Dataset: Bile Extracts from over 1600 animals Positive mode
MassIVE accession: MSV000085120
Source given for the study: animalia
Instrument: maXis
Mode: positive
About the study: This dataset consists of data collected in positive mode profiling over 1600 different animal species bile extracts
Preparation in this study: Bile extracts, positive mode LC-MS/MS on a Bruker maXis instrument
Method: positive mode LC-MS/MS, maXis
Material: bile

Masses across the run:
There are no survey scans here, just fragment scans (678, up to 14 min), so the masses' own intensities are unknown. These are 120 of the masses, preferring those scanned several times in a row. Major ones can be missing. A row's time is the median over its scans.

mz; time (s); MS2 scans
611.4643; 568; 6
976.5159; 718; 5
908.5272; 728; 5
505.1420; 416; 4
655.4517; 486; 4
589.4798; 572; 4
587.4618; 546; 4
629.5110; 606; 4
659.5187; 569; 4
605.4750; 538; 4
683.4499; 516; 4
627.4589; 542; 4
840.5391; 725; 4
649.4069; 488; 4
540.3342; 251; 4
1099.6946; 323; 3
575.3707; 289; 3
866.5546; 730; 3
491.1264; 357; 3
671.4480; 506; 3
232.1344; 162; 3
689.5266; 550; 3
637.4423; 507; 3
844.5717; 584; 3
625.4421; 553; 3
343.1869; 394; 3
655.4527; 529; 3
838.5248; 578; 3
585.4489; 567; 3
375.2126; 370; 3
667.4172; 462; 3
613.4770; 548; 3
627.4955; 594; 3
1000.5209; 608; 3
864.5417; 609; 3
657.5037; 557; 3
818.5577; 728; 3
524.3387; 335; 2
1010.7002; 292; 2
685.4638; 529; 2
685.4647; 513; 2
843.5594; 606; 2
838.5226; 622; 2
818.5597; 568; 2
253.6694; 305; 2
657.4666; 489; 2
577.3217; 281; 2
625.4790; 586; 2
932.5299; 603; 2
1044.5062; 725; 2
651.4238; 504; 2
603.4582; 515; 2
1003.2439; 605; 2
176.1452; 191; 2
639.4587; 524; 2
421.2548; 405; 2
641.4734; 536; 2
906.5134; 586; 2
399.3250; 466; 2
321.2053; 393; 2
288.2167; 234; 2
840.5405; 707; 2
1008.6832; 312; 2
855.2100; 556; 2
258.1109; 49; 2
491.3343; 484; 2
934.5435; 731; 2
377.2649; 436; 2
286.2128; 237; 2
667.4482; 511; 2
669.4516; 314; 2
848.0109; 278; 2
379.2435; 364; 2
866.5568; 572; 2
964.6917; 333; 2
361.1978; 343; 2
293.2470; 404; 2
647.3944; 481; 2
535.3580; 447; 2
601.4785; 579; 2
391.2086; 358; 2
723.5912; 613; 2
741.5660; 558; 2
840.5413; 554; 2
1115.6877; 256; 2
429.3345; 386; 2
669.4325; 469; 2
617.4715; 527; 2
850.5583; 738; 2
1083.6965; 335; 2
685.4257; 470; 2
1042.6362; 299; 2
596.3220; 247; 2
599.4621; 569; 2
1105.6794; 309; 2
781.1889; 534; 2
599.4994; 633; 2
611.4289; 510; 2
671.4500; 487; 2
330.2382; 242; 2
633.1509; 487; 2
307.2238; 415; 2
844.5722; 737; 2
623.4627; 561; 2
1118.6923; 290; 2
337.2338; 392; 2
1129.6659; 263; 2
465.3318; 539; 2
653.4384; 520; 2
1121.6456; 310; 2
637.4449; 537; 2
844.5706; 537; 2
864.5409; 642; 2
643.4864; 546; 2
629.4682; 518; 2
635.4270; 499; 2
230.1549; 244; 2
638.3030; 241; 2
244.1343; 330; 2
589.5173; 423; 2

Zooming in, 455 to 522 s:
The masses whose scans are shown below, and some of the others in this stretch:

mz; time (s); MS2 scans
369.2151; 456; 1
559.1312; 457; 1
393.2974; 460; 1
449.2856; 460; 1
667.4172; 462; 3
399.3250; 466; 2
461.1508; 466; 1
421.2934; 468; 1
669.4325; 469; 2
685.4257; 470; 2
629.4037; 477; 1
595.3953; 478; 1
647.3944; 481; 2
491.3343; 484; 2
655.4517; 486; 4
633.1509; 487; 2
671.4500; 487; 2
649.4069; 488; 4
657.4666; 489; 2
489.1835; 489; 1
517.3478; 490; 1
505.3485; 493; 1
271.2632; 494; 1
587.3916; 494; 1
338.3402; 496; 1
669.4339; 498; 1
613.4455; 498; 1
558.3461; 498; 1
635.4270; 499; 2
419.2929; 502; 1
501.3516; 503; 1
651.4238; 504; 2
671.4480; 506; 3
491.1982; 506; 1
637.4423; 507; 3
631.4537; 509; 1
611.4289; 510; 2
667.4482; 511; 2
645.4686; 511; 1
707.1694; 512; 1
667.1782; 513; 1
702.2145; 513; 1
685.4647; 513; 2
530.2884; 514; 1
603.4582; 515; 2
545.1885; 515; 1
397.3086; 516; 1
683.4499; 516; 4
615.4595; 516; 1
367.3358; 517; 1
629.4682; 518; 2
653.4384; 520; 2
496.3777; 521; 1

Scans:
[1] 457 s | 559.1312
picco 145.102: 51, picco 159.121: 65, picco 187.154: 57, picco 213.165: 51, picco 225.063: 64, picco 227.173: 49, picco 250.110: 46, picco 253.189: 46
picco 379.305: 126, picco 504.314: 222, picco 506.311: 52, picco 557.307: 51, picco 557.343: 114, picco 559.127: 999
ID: Small ions: 145.102 C11H13+.

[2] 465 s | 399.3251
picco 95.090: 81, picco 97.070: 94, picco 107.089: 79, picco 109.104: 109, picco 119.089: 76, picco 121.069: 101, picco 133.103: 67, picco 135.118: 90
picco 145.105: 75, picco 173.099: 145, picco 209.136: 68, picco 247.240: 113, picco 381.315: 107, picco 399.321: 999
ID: Ion formula C27H43O2+; adduct and structure open.

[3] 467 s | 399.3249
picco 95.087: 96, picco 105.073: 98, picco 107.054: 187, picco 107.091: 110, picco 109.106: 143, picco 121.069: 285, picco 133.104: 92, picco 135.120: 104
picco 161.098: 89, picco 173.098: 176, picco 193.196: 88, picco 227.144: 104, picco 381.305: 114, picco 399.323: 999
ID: Ion formula probably C27H43O2+. Much of the strong signal is not assigned to this ion.

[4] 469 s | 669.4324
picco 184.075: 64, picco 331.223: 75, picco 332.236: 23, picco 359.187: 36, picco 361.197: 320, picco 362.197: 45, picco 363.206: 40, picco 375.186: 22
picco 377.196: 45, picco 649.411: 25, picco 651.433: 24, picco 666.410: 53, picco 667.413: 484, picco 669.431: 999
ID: Ion formula probably C40H61O8+. This ion alone may not settle the call.

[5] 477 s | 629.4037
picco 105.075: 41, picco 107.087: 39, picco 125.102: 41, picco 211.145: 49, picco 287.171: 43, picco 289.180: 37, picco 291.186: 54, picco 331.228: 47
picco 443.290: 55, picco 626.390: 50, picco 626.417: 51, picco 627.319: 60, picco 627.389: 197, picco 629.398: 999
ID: Ion formula probably C35H58NaO8+. A better scan would help confirm this.

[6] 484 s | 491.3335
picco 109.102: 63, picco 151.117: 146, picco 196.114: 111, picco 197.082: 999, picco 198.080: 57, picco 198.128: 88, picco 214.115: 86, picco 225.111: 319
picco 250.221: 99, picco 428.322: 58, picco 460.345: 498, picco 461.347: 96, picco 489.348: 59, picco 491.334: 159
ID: Small ions: 109.102 C8H13+.

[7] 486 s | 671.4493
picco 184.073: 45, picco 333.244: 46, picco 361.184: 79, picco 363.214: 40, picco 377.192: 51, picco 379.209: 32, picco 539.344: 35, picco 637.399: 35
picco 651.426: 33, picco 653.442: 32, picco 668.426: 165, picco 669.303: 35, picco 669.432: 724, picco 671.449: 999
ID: Ranked ion formulas (unconfirmed): C40H63O8+, score 0.66; C32H69N2O8P2+, score 0.14; C38H64NaO8+, score 0.12. Top candidate: [M+H]+ of C40H62O8. Assuming C40H63O8+: assigned ions: 653.442 C40H61O7+, 379.209 C21H31O6+, 377.192 C21H29O6+, 363.214 C21H31O5+, 361.184 C17H29O8+, 333.244 C21H33O3+.

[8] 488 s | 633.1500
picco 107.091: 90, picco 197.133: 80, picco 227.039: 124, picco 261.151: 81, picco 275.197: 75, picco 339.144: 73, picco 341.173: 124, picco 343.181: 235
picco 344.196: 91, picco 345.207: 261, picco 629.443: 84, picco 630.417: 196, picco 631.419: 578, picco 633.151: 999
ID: Reads as siloxane background ion. A better scan would help confirm this. (p = 0.93)

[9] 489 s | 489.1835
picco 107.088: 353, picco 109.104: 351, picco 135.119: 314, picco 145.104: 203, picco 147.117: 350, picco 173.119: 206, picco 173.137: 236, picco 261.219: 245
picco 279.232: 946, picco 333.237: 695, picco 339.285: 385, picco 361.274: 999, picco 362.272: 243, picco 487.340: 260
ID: Small ions: 147.117 C11H15+.

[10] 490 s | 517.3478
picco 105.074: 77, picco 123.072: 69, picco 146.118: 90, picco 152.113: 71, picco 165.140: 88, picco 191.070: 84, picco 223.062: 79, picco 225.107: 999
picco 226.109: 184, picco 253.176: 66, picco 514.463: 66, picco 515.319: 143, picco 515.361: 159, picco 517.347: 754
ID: Small ions: 165.140 C10H17N2+.

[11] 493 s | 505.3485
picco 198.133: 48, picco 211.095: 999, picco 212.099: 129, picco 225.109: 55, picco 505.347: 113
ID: Ion formula probably C28H50NaO6+. This ion alone may not settle the call. (p = 0.67).
Peak assignments:
  225.109 = C10H18NaO4+
  505.347 = C28H50NaO6+ (precursor)

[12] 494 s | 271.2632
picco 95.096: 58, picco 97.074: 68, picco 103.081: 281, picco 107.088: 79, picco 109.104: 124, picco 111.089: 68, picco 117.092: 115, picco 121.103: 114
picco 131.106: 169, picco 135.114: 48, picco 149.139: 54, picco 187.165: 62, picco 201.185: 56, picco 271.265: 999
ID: Ion formula probably C17H35O2+.

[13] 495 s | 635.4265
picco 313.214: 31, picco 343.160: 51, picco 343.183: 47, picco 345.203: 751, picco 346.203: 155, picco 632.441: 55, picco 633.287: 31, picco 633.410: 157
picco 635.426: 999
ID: C40H59O6+; most likely C40H58O6 as [M+H]+. No structure assigned. A better scan would help confirm this. (p = 0.77).
Peak assignments:
  313.214 = C21H29O2+
  345.203 = C21H29O4+
  635.426 = C40H59O6+ (precursor)

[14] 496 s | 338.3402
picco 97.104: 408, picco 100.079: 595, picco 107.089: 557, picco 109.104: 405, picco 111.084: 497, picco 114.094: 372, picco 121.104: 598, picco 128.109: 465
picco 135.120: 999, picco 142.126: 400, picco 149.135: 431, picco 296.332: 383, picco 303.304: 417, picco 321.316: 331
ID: Ion formula C22H44NO+; adduct and structure open. A better scan would help confirm this. Much of the strong signal is not assigned to this ion.

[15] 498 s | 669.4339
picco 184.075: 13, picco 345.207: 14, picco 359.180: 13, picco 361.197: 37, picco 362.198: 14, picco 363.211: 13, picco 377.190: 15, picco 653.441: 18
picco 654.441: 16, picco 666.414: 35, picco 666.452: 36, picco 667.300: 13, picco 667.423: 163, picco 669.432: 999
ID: Ion formula probably C40H61O8+. This ion alone may not settle the call.

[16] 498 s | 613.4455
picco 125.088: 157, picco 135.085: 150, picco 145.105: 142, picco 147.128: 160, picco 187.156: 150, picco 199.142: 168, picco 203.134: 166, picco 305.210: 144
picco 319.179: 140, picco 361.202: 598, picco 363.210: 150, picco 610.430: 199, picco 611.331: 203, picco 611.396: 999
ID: Ion formula probably C36H62NaO6+. This ion alone may not settle the call. Much of the strong signal is not assigned to this ion.

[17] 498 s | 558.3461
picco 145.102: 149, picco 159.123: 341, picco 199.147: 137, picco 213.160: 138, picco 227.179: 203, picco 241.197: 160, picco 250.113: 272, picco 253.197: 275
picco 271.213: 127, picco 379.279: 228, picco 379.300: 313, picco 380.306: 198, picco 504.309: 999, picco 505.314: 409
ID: C29H52NO7S+; most likely C29H51NO7S as [M+H]+. No structure assigned. (p = 0.92). Class: Steroids and steroid derivatives.
Ranked candidates for C29H51NO7S [M+H]+:
  44% CC(CCCC(C)C1CCC2C3C(O)CC4CC(O)CCC4(C)C3CC(O)C12C)C(=O)NCCS(=O)(=O)O
  5% CC(CCCC(C)C1CCC2C3C(O)CC4CC(O)CC(O)C4(C)C3CCC12C)C(=O)NCCS(=O)(=O)O
  51% not listed
Peak assignments:
  145.102 = C11H13+
  199.147 = C15H19+
  227.179 = C17H23+
  241.197 = C15H29S+
  253.197 = C16H29S+

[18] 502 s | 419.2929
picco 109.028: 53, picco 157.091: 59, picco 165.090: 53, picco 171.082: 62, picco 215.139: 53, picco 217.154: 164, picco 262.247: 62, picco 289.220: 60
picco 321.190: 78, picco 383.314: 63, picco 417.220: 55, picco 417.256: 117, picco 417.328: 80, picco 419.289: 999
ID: Ion formula probably C27H40NaO2+. This ion alone may not settle the call.

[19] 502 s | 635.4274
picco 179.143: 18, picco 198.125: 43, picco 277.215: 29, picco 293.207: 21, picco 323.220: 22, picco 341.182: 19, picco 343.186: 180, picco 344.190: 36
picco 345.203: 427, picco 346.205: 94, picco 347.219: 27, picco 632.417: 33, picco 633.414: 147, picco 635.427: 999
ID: C40H59O6+; most likely C40H58O6 as [M+H]+. No structure assigned. A better scan would help confirm this. (p = 0.75).
Peak assignments:
  179.143 = C12H19O+
  277.215 = C18H29O2+
  323.220 = C19H31O4+
  345.203 = C21H29O4+
  347.219 = C21H31O4+
  635.427 = C40H59O6+ (precursor)

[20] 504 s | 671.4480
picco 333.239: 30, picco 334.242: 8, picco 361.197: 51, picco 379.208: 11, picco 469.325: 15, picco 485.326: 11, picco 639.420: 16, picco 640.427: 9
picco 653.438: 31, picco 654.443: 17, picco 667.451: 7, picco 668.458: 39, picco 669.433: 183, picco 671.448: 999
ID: Neutral losses: H2O to 653.438. Ranked ion formulas (unconfirmed): C38H64NaO8+, score 0.23; C35H63N2O10+, score 0.11; C32H69N2O8P2+, score 0.10.

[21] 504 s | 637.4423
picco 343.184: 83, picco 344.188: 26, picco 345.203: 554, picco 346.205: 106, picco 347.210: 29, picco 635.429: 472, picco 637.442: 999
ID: Ranked ion formulas (unconfirmed): C33H66O9P+, score 0.34.

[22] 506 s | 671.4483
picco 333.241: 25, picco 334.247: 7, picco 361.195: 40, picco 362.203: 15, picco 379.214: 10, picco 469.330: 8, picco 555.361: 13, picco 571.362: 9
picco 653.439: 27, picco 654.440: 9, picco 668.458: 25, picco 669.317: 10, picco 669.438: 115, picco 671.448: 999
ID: Neutral losses: H2O to 653.439. Ranked ion formulas (unconfirmed): C38H64NaO8+, score 0.29.

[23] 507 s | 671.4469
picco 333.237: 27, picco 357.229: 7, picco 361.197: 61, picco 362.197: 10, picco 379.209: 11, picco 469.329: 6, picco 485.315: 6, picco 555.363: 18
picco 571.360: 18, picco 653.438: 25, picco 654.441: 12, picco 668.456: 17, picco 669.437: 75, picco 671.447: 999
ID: Neutral losses: H2O to 653.438. Ranked ion formulas (unconfirmed): C35H63N2O10+, score 0.19.

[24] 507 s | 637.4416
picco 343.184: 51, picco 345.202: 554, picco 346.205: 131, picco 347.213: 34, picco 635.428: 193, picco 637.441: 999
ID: Ranked ion formulas (unconfirmed): C33H66O9P+, score 0.24.

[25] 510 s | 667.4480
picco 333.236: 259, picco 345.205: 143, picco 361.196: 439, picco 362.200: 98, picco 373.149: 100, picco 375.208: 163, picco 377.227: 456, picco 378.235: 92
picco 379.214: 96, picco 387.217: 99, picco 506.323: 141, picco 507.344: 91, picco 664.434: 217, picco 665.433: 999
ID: Ion formula probably C39H64NaO7+. This ion alone may not settle the call.

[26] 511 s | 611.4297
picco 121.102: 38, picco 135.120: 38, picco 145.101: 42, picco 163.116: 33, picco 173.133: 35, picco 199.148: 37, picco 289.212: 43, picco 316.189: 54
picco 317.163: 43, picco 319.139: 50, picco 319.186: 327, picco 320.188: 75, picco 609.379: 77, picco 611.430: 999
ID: Small ions: 121.102 C9H13+.

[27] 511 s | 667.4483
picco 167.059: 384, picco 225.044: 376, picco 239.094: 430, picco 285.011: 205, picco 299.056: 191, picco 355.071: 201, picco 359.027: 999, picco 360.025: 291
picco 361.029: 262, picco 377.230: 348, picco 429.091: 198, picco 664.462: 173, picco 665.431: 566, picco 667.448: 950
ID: Ion formula probably C39H64NaO7+. This ion alone may not settle the call. Much of the strong signal is not assigned to this ion.

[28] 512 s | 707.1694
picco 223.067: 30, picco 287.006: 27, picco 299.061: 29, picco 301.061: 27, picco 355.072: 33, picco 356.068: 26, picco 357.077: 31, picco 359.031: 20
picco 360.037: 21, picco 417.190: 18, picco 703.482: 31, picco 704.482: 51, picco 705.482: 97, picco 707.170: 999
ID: Reads as siloxane background ion. A better scan would help confirm this. (p = 0.93)

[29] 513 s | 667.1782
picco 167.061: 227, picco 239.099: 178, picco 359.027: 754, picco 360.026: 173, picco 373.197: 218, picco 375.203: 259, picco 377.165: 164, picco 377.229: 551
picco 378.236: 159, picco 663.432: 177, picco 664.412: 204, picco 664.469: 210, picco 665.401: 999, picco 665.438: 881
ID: Reads as siloxane background ion. A better scan would help confirm this. (p = 0.93)

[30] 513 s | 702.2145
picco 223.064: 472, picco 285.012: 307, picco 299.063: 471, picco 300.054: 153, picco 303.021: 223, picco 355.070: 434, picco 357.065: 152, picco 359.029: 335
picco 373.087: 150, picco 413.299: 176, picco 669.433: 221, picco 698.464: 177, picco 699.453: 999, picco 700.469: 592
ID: Reads as siloxane background ion. A better scan would help confirm this. (p = 0.93)

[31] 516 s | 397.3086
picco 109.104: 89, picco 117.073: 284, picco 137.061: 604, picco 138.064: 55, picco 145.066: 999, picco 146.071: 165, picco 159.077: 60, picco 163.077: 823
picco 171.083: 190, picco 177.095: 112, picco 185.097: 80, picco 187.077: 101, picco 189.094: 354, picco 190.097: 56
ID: [M+H]+ of C27H40O2; best candidate, uncertain: delta-Tocotrienol, CC(C)=CCCC(C)=CCCC(C)=CCCC1(C)CCc2cc(O)cc(C)c2O1. Much of the strong signal is not assigned to this ion.

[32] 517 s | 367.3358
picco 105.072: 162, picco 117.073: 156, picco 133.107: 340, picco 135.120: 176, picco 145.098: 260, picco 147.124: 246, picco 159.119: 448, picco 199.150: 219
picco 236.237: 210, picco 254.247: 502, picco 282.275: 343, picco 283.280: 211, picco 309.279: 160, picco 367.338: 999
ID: Ion formula probably C27H43+.

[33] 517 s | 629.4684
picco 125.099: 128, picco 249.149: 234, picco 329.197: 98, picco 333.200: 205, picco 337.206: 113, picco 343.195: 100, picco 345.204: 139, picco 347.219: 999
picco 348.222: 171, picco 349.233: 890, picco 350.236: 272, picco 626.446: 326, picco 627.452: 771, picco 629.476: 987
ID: Ion formula probably C39H63O6+. The selected precursor is its M+2 isotope peak. (p = 0.59)

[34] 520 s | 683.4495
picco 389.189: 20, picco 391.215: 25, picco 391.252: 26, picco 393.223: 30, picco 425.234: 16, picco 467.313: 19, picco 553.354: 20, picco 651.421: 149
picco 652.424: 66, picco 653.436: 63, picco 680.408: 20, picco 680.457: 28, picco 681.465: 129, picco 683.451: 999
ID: Neutral losses: CH2O to 653.436, CH4O to 651.421.

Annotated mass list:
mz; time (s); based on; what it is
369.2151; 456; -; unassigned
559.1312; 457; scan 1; unassigned
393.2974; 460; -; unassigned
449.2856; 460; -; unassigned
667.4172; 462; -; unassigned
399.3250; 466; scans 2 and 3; probably C27H43O2+
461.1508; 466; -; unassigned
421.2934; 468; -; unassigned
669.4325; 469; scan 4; tentatively C40H61O8+
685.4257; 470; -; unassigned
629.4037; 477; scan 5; tentatively C35H58NaO8+
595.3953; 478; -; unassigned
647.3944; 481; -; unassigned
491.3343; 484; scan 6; unassigned
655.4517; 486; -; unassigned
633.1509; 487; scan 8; probably a siloxane background ion
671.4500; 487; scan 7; unassigned
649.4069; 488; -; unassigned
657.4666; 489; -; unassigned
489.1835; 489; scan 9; unassigned
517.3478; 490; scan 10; unassigned
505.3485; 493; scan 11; tentatively C28H50NaO6+
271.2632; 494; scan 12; tentatively C17H35O2+
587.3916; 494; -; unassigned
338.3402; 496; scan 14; probably C22H44NO+ (the spectrum may be mixed)
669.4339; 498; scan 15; tentatively C40H61O8+
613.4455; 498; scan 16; tentatively C36H62NaO6+ (the spectrum may be mixed)
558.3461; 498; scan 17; probably C29H51NO7S [M+H]+
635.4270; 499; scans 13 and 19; probably C40H58O6 [M+H]+
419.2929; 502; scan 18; tentatively C27H40NaO2+
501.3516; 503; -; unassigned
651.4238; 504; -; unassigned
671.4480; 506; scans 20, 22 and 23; unassigned
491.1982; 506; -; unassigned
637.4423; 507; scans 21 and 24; unassigned
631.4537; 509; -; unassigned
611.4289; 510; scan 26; unassigned
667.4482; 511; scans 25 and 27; tentatively C39H64NaO7+
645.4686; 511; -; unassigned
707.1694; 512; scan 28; probably a siloxane background ion
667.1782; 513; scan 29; probably a siloxane background ion
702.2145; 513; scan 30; probably a siloxane background ion
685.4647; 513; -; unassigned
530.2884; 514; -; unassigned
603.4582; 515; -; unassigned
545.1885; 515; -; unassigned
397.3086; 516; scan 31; tentatively delta-Tocotrienol, C27H40O2 [M+H]+ (the spectrum may be mixed)
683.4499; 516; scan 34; unassigned
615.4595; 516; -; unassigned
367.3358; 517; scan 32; tentatively C27H43+
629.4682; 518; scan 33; perhaps an isotope peak of C39H63O6+
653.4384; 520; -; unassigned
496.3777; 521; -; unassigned